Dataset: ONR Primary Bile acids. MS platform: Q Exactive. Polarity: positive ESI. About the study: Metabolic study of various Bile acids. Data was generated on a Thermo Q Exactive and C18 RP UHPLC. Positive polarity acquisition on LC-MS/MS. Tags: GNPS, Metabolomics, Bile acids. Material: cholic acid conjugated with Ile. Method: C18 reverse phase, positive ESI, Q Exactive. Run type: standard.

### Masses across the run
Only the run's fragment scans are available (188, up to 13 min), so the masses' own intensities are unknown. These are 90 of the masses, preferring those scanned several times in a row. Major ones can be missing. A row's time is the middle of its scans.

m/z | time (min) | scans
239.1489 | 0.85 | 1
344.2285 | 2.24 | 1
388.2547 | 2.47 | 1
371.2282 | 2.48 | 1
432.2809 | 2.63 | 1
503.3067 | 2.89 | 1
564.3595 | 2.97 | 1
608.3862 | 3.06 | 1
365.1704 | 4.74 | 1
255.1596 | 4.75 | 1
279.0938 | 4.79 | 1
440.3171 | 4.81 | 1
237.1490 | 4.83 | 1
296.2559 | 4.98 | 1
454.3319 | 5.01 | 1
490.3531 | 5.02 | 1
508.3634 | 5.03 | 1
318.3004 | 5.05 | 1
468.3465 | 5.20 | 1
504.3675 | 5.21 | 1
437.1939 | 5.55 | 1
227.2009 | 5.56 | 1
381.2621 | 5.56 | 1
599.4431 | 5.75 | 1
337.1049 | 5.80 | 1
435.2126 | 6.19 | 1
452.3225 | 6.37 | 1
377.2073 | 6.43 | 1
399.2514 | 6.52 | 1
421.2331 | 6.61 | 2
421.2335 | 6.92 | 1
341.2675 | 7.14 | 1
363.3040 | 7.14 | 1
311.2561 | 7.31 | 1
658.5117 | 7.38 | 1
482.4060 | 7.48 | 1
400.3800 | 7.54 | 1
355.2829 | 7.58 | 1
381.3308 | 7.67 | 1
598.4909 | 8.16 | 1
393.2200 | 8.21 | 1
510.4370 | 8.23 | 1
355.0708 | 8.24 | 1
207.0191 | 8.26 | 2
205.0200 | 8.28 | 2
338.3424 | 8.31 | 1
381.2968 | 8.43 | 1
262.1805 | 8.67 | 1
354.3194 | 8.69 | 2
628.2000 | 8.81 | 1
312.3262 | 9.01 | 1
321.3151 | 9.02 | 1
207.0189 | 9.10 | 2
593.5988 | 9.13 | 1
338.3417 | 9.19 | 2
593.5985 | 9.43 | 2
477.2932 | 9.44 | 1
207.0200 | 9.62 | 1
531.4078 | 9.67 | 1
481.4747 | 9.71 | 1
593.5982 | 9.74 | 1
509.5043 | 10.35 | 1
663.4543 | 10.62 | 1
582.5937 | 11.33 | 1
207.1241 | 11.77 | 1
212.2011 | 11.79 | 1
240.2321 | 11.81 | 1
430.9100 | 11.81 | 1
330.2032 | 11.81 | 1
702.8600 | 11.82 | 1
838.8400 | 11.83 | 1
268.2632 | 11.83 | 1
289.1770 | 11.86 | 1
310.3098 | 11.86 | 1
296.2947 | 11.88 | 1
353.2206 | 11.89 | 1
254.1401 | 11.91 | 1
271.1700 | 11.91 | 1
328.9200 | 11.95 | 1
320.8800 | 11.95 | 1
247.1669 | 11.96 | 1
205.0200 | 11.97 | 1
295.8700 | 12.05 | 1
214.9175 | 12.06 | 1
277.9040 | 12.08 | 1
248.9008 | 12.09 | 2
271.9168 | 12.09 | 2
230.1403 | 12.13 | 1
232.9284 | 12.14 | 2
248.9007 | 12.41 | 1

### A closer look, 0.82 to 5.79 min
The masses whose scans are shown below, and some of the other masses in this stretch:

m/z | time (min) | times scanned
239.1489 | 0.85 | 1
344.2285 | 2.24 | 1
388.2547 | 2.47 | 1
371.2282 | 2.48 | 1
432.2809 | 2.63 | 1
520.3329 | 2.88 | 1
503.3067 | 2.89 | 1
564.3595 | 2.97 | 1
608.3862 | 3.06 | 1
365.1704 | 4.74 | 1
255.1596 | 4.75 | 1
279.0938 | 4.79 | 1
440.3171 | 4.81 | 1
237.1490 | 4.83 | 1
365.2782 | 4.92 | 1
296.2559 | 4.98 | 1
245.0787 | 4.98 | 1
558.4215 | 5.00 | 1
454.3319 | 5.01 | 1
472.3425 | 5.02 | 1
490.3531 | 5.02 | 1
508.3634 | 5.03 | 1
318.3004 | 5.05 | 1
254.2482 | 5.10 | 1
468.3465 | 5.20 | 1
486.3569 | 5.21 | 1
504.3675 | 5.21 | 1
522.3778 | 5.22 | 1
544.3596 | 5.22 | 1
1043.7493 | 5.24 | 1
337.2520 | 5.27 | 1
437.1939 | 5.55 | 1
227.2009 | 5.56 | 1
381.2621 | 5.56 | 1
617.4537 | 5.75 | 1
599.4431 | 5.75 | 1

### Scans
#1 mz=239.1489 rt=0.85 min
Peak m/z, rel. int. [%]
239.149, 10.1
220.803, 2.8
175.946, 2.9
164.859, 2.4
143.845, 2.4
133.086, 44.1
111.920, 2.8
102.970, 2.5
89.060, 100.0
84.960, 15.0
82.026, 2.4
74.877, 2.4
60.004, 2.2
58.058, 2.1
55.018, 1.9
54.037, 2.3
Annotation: [M+H]+ of C10H22O6, probably pentaethylene glycol, OCCOCCOCCOCCOCCO. Likely class: Organooxygen compounds.
Chance of each structure for C10H22O6 [M+H]+: pentaethylene glycol, OCCOCCOCCOCCOCCO, p=83% | not listed, p=17%
Peak formulas, by exact mass: 239.149: C10H23O6+ (precursor) | 133.086: C6H13O3+ (piece *CCOCCOCCO) | 89.060: C4H9O2+ (piece *CCOCCO)

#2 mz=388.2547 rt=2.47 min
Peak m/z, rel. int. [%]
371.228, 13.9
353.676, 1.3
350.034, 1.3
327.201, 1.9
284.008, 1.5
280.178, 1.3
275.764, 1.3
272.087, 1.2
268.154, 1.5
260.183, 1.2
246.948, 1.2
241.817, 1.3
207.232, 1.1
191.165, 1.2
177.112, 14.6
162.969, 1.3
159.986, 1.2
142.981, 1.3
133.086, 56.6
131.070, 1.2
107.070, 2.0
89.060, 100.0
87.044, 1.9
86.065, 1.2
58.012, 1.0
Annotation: [M+NH4]+ of C16H34O9, probably Octaethylene glycol, OCCOCCOCCOCCOCCOCCOCCOCCO. Likely class: Organooxygen compounds.
Chance of each structure for C16H34O9 [M+NH4]+: Octaethylene glycol, OCCOCCOCCOCCOCCOCCOCCOCCO, p=89% | not listed, p=11%
Peak formulas, by exact mass: 371.228: C16H35O9+ | 177.112: C8H17O4+ (piece *CCOCCOCCOCCO) | 133.086: C6H13O3+ (piece *CCOCCOCCO) | 89.060: C4H9O2+ (piece *CCOCCO)

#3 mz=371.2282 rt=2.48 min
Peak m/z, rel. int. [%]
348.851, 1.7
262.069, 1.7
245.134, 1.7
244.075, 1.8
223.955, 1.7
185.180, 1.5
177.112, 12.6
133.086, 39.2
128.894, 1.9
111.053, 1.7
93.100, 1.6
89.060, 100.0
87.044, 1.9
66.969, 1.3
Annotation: Appears at about the same time as scan 2, and together they fit one molecule, C16H34O9, as [M+NH4]+ there and [M+H]+ here. C16H34O9, seen as [M+H]+; assigned to Octaethylene glycol, OCCOCCOCCOCCOCCOCCOCCOCCO. Likely class: Organooxygen compounds.
Chance of each structure for C16H34O9 [M+H]+: Octaethylene glycol, OCCOCCOCCOCCOCCOCCOCCOCCO, p=91% | not listed, p=9%
Peak formulas, by exact mass: 177.112: C8H17O4+ (piece *CCOCCOCCOCCO) | 133.086: C6H13O3+ (piece *CCOCCOCCO) | 89.060: C4H9O2+ (piece *CCOCCO)

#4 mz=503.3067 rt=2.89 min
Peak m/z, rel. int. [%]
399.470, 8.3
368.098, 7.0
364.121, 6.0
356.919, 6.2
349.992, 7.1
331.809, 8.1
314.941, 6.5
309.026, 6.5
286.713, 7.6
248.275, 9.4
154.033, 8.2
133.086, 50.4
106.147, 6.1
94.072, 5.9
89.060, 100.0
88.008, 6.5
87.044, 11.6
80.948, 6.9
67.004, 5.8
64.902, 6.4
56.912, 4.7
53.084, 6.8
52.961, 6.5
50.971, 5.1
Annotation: [M+H]+ of C22H46O12, probably undecaethylene glycol, OCCOCCOCCOCCOCCOCCOCCOCCOCCOCCOCCO. Likely class: Organooxygen compounds.
Chance of each structure for C22H46O12 [M+H]+: undecaethylene glycol, OCCOCCOCCOCCOCCOCCOCCOCCOCCOCCOCCO, p=74% | not listed, p=26%
Peak formulas, by exact mass: 133.086: C6H13O3+ (piece *CCOCCOCCO) | 89.060: C4H9O2+ (piece *CCOCCO) | 87.044: C4H7O2+

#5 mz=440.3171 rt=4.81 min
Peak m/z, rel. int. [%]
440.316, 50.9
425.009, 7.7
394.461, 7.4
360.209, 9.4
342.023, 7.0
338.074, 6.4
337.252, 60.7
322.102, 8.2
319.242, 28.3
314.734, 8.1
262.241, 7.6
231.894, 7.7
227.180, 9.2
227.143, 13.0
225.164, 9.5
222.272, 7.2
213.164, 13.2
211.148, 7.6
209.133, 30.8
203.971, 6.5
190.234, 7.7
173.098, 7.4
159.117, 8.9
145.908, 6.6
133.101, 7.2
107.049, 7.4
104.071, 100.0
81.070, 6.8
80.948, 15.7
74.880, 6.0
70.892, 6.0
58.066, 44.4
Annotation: Tentative composition C28H42NO3+.
Peak formulas, by exact mass: 440.316: C28H42NO3+ (precursor) | 337.252: C24H33O+ | 319.242: C24H31+ | 227.180: C17H23+ | 227.143: C16H19O+ | 225.164: C17H21+ | 213.164: C16H21+ | 211.148: C16H19+ | 209.133: C16H17+ | 159.117: C12H15+ | 133.101: C10H13+ | 107.049: C7H7O+ | 104.071: C4H10NO2+ | 81.070: C6H9+ | 58.066: C3H8N+

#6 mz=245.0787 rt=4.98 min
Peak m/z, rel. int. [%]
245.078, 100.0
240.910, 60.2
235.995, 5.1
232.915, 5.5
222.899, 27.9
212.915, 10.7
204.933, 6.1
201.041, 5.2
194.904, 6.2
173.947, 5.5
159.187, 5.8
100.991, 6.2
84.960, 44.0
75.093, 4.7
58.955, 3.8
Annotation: Composition C12H14NaO4+; not identified further. Another ion of the same compound would help confirm this. Much of the strong signal is not assigned to this ion.

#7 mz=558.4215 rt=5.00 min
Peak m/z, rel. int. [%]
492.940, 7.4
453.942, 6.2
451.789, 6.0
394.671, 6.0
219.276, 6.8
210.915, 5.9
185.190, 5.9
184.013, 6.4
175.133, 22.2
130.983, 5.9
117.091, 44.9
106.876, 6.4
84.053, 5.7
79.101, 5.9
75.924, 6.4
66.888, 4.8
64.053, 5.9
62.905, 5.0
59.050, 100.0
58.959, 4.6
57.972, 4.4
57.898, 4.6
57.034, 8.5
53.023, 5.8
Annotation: Small ions: 59.050 C3H7O+, 57.034 C3H5O+.

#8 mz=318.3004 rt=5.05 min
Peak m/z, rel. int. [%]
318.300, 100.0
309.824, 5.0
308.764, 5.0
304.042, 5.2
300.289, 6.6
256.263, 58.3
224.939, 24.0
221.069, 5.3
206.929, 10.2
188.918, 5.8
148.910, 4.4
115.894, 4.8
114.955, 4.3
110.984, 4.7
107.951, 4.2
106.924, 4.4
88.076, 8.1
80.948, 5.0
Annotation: Likely formula C18H39NO3 ([M+H]+, ion C18H40NO3+).
Peak formulas, by exact mass: 318.300: C18H40NO3+ (precursor) | 300.289: C18H38NO2+ | 256.263: C16H34NO+ | 88.076: C4H10NO+

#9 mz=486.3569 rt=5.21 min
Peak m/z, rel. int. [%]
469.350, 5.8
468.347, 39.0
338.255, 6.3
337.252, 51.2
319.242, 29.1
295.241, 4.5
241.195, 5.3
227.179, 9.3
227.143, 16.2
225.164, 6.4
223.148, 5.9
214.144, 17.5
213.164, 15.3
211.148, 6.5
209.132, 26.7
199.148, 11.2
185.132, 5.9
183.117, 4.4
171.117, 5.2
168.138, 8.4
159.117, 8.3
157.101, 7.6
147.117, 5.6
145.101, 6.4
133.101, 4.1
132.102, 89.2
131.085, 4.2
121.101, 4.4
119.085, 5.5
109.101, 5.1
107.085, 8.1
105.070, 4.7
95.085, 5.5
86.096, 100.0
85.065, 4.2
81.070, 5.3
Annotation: Composition C30H48NO4+; not identified further.
Peak formulas, by exact mass: 468.347: C30H46NO3+ | 337.252: C24H33O+ | 295.241: C22H31+ | 241.195: C18H25+ | 227.179: C17H23+ | 227.143: C16H19O+ | 225.164: C17H21+ | 223.148: C17H19+ | 214.144: C11H20NO3+ | 213.164: C16H21+ | 211.148: C16H19+ | 209.132: C16H17+ | 199.148: C15H19+ | 185.132: C14H17+ | 183.117: C14H15+ | 171.117: C13H15+ | 168.138: C10H18NO+ | 159.117: C12H15+ | 157.101: C12H13+ | 147.117: C11H15+ | 145.101: C11H13+ | 133.101: C10H13+ | 132.102: C6H14NO2+ | 131.085: C10H11+ | 121.101: C9H13+ | 119.085: C9H11+ | 109.101: C8H13+ | 107.085: C8H11+ | 105.070: C8H9+ | 95.085: C7H11+ | 86.096: C5H12N+ | 85.065: C5H9O+ | 81.070: C6H9+

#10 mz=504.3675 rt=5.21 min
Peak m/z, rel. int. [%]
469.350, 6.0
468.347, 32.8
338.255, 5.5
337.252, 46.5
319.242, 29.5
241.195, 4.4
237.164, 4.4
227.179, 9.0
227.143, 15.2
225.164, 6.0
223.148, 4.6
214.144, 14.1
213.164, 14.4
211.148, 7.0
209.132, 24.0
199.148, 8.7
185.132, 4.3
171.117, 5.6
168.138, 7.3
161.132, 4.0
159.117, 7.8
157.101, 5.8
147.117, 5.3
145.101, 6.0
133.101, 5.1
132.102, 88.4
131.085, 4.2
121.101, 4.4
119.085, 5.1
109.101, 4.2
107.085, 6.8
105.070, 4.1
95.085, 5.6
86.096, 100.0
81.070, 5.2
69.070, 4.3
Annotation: [M+H-H2O]+ of C30H51NO6; probably Leucocholic acid, CC(C)CC(NC(=O)CCC(C)C1CCC2C3C(O)CC4CC(O)CCC4(C)C3CC(O)C12C)C(=O)O or a near isomer. Likely class: Steroids and steroid derivatives.
Peak formulas, by exact mass: 468.347: C30H46NO3+ | 241.195: C18H25+ | 237.164: C18H21+ | 227.179: C17H23+ | 227.143: C16H19O+ | 225.164: C17H21+ | 223.148: C17H19+ | 214.144: C11H20NO3+ | 213.164: C16H21+ | 211.148: C16H19+ | 209.132: C16H17+ | 199.148: C15H19+ | 185.132: C14H17+ | 171.117: C13H15+ | 168.138: C10H18NO+ | 159.117: C12H15+ | 157.101: C12H13+ | 147.117: C11H15+ | 145.101: C11H13+ | 133.101: C10H13+ | 132.102: C6H14NO2+ | 131.085: C10H11+ | 121.101: C9H13+ | 119.085: C9H11+ | 109.101: C8H13+ | 107.085: C8H11+ | 105.070: C8H9+ | 95.085: C7H11+ | 86.096: C5H12N+ | 81.070: C6H9+ | 69.070: C5H9+

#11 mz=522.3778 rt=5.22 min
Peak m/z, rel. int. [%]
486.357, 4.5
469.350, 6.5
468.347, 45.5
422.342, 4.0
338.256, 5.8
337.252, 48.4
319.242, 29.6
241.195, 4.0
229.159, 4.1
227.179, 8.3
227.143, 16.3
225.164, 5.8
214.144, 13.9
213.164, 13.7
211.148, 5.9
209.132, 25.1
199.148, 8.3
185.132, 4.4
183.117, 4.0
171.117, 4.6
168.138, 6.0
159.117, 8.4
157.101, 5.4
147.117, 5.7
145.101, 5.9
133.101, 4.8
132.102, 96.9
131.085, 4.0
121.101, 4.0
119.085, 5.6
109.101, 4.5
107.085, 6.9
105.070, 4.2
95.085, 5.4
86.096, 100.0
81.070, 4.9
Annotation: Elutes with scan 10, and the two masses fit one molecule, C30H51NO6, as [M+H-H2O]+ there and [M+H]+ here. Leucocholic acid, CC(C)CC(NC(=O)CCC(C)C1CCC2C3C(O)CC4CC(O)CCC4(C)C3CC(O)C12C)C(=O)O or a close isomer (C30H51NO6, [M+H]+). Likely class: Steroids and steroid derivatives.
Chance of each structure for C30H51NO6 [M+H]+: Leucocholic acid, CC(C)CC(NC(=O)CCC(C)C1CCC2C3C(O)CC4CC(O)CCC4(C)C3CC(O)C12C)C(=O)O, p=8% | Ile-CA, CCC(C)C(NC(=O)CCC(C)C1CCC2C3C(O)CC4CC(O)CCC4(C)C3CC(O)C12C)C(=O)O, p=6% | CC(CCC(=O)NCCCCCC(=O)O)C1CCC2C3C(O)CC4CC(O)CCC4(C)C3CC(O)C12C, p=6% | CCC(C)C(NC(=O)CCC(C)C1CCC2C3CC(O)C4CC(O)CCC4(C)C3CC(O)C12C)C(=O)O, p=3% | COC(=O)C(NC(=O)CCC(C)C1CCC2C3C(O)CC4CC(O)CCC4(C)C3CC(O)C12C)C(C)C, p=3% | not listed, p=74%
Peak formulas, by exact mass: 486.357: C30H48NO4+ | 468.347: C30H46NO3+ | 422.342: C29H44NO+ | 241.195: C18H25+ | 229.159: C16H21O+ | 227.179: C17H23+ | 227.143: C16H19O+ | 225.164: C17H21+ | 214.144: C11H20NO3+ | 213.164: C16H21+ | 211.148: C16H19+ | 209.132: C16H17+ | 199.148: C15H19+ | 185.132: C14H17+ | 171.117: C13H15+ | 168.138: C10H18NO+ | 159.117: C12H15+ | 157.101: C12H13+ | 147.117: C11H15+ | 145.101: C11H13+ | 133.101: C10H13+ | 132.102: C6H14NO2+ | 131.085: C10H11+ | 119.085: C9H11+ | 109.101: C8H13+ | 107.085: C8H11+ | 105.070: C8H9+ | 95.085: C7H11+ | 86.096: C5H12N+ | 81.070: C6H9+

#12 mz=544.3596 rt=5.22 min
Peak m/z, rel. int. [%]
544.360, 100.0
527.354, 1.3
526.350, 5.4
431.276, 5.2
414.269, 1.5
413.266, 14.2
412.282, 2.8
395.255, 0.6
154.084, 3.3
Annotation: [M+Na]+ of Ile-CA (C30H51NO6); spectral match. CCC(C)C(NC(=O)CCC(C)C1CCC2C3C(O)CC4CC(O)CCC4(C)C3CC(O)C12C)C(=O)O Isomers are not excluded.
Peak formulas, by exact mass: 544.360: C30H51NNaO6+ (precursor) | 526.350: C30H49NNaO5+ | 413.266: C24H38NaO4+ | 412.282: C24H39NNaO3+ | 395.255: C24H36NaO3+ | 154.084: C6H13NNaO2+

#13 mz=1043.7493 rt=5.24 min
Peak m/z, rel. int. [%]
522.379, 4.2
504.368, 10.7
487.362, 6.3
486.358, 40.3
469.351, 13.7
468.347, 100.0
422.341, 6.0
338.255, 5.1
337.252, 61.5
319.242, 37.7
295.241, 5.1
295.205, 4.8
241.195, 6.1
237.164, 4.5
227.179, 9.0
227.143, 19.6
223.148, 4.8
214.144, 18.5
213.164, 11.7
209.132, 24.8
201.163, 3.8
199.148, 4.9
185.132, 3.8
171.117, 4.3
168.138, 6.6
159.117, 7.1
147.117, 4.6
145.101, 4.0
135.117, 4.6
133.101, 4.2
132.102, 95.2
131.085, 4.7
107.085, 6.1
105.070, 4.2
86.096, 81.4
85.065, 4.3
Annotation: Comes out with scan 10, and together they fit one molecule, C30H51NO6, as [M+H-H2O]+ there and [2M+H]+ here. The ion is then C60H103N2O12+.
Peak formulas, by exact mass: 504.368: C30H50NO5+ | 486.358: C30H48NO4+ | 468.347: C30H46NO3+ | 422.341: C29H44NO+ | 337.252: C24H33O+ | 319.242: C24H31+ | 295.241: C22H31+ | 295.205: C21H27O+ | 241.195: C18H25+ | 237.164: C18H21+ | 227.179: C17H23+ | 227.143: C16H19O+ | 223.148: C17H19+ | 214.144: C11H20NO3+ | 213.164: C16H21+ | 209.132: C16H17+ | 199.148: C15H19+ | 171.117: C13H15+ | 168.138: C10H18NO+ | 159.117: C12H15+ | 147.117: C11H15+ | 145.101: C11H13+ | 135.117: C10H15+ | 133.101: C10H13+ | 132.102: C6H14NO2+ | 131.085: C10H11+ | 107.085: C8H11+ | 105.070: C8H9+ | 86.096: C5H12N+ | 85.065: C5H9O+

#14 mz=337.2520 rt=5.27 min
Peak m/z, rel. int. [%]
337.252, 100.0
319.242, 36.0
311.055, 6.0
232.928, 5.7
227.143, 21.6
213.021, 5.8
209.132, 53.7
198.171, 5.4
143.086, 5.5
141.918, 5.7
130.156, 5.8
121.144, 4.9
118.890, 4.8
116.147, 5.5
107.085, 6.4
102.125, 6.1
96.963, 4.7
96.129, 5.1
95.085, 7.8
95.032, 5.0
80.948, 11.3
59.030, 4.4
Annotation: Tentative composition C24H33O+. Possibly formed in the source.
Peak formulas, by exact mass: 337.252: C24H33O+ (precursor) | 319.242: C24H31+ | 227.143: C16H19O+ | 209.132: C16H17+ | 143.086: C11H11+ | 107.085: C8H11+ | 95.085: C7H11+

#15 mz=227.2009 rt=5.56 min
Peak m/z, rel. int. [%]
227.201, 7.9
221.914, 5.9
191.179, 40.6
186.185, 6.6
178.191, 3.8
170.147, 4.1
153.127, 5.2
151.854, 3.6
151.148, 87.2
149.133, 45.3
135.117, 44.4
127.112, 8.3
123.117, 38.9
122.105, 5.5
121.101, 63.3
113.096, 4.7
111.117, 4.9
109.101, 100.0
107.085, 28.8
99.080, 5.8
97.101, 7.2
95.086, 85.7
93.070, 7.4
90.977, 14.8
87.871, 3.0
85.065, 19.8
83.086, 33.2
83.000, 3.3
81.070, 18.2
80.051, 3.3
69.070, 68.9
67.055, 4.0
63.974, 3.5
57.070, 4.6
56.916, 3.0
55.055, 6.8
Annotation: Likely formula C14H26O2 ([M+H]+, ion C14H27O2+).
Peak formulas, by exact mass: 227.201: C14H27O2+ (precursor) | 191.179: C14H23+ | 153.127: C10H17O+ | 151.148: C11H19+ | 149.133: C11H17+ | 127.112: C8H15O+ | 123.117: C9H15+ | 121.101: C9H13+ | 113.096: C7H13O+ | 111.117: C8H15+ | 109.101: C8H13+ | 107.085: C8H11+ | 99.080: C6H11O+ | 97.101: C7H13+ | 95.086: C7H11+ | 93.070: C7H9+ | 85.065: C5H9O+ | 83.086: C6H11+ | 81.070: C6H9+ | 69.070: C5H9+ | 57.070: C4H9+ | 55.055: C4H7+

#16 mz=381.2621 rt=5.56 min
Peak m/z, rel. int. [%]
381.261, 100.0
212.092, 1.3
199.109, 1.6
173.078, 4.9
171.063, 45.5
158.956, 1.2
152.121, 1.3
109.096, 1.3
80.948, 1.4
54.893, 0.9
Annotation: Tentative composition C20H38NaO5+.
Peak formulas, by exact mass: 381.261: C20H38NaO5+ (precursor) | 173.078: C6H14NaO4+ | 171.063: C6H12NaO4+

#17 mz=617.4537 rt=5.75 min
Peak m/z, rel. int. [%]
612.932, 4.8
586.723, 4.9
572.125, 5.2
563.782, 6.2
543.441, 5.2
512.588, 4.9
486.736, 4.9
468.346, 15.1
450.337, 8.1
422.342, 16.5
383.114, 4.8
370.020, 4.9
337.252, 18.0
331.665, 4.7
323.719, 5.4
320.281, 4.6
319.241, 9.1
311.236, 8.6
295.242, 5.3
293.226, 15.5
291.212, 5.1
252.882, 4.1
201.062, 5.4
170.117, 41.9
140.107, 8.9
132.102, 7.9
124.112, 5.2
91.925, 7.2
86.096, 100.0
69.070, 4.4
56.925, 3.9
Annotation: Composition C36H61N2O6+; not identified further. Likely class: Steroids and steroid derivatives.
Peak formulas, by exact mass: 468.346: C30H46NO3+ | 422.342: C29H44NO+ | 337.252: C24H33O+ | 320.281: C17H38NO4+ | 319.241: C24H31+ | 311.236: C22H31O+ | 295.242: C22H31+ | 293.226: C22H29+ | 291.212: C22H27+ | 170.117: C9H16NO2+ | 140.107: C8H14NO+ | 132.102: C6H14NO2+ | 124.112: C8H14N+ | 86.096: C5H12N+ | 69.070: C5H9+

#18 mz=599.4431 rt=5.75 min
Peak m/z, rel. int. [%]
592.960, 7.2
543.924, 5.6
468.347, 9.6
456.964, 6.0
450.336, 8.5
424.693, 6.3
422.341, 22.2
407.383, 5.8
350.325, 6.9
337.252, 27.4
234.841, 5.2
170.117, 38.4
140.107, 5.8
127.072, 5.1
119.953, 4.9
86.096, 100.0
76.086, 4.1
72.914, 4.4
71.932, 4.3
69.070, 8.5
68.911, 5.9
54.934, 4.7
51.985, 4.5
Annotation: Tentative composition C36H59N2O5+.
Peak formulas, by exact mass: 468.347: C30H46NO3+ | 450.336: C30H44NO2+ | 422.341: C29H44NO+ | 337.252: C24H33O+ | 170.117: C9H16NO2+ | 140.107: C8H14NO+ | 86.096: C5H12N+ | 69.070: C5H9+

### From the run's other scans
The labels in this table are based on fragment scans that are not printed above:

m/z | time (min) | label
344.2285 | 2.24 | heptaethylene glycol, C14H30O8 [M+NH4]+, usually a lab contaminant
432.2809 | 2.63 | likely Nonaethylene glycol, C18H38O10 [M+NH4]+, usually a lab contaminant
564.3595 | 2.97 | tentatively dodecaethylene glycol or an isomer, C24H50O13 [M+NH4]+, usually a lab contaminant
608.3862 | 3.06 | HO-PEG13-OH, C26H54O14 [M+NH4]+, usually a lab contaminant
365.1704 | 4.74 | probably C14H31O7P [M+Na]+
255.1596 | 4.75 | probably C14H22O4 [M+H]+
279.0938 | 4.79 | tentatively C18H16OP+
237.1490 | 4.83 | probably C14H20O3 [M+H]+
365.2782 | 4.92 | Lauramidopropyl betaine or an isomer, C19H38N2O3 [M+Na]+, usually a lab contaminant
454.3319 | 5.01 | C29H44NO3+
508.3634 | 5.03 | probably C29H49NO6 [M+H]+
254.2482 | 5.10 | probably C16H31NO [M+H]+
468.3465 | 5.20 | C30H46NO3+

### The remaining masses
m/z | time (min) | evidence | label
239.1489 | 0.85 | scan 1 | likely pentaethylene glycol, C10H22O6 [M+H]+, usually a lab contaminant
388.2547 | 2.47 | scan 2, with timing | probably [M+NH4]+ of the molecule that gives 371.2282 (Octaethylene glycol), usually a lab contaminant
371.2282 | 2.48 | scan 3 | Octaethylene glycol, C16H34O9 [M+H]+, usually a lab contaminant
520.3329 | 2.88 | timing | probably [M+NH4]+ of the molecule that gives 503.3067 (likely undecaethylene glycol), usually a lab contaminant
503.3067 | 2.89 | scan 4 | likely undecaethylene glycol, C22H46O12 [M+H]+, usually a lab contaminant
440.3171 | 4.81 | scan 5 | tentatively C28H42NO3+
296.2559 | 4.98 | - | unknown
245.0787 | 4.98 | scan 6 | probably C12H14NaO4+ (the spectrum may be mixed)
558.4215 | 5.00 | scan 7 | unknown
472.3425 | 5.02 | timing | probably [M+H-2H2O]+ of the molecule that gives 508.3634 (C29H49NO6)
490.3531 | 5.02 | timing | probably [M+H-H2O]+ of the molecule that gives 508.3634 (C29H49NO6)
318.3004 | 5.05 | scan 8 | probably C18H39NO3 [M+H]+
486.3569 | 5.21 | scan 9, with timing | probably [M+H-2H2O]+ of the molecule that gives 522.3778 (Leucocholic acid or an isomer)
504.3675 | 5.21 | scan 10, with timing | probably [M+H-H2O]+ of the molecule that gives 522.3778 (Leucocholic acid or an isomer)
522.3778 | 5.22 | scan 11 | Leucocholic acid or an isomer, C30H51NO6 [M+H]+
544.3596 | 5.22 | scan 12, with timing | putatively Ile-CA or an isomer, C30H51NO6 [M+Na]+, though it may just be [M+Na]+ of the molecule that gives 522.3778 (Leucocholic acid or an isomer)
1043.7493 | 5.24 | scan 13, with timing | probably [2M+H]+ of the molecule that gives 522.3778 (Leucocholic acid or an isomer)
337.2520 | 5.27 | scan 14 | tentatively C24H33O+
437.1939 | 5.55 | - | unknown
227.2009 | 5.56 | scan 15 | probably C14H26O2 [M+H]+
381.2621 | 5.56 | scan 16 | tentatively C20H38NaO5+
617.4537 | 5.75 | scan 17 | C36H61N2O6+
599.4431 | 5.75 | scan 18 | tentatively C36H59N2O5+

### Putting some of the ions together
- At 2.48 min, 2 masses probably come from one molecule, Octaethylene glycol (C16H34O9), usually a lab contaminant: 371.2282 [M+H]+ and 388.2547 [M+NH4]+.
- At 2.89 min, 2 masses probably come from one molecule, likely undecaethylene glycol (C22H46O12), usually a lab contaminant: 503.3067 [M+H]+ and 520.3329 [M+NH4]+.
- At 5.03 min, 3 masses probably come from one molecule, C29H49NO6: 508.3634 [M+H]+, 490.3531 [M+H-H2O]+ and 472.3425 [M+H-2H2O]+.
- At 5.22 min, 4 masses probably come from one molecule, Leucocholic acid or an isomer (C30H51NO6): 522.3778 [M+H]+, 504.3675 [M+H-H2O]+, 486.3569 [M+H-2H2O]+ and 1043.7493 [2M+H]+.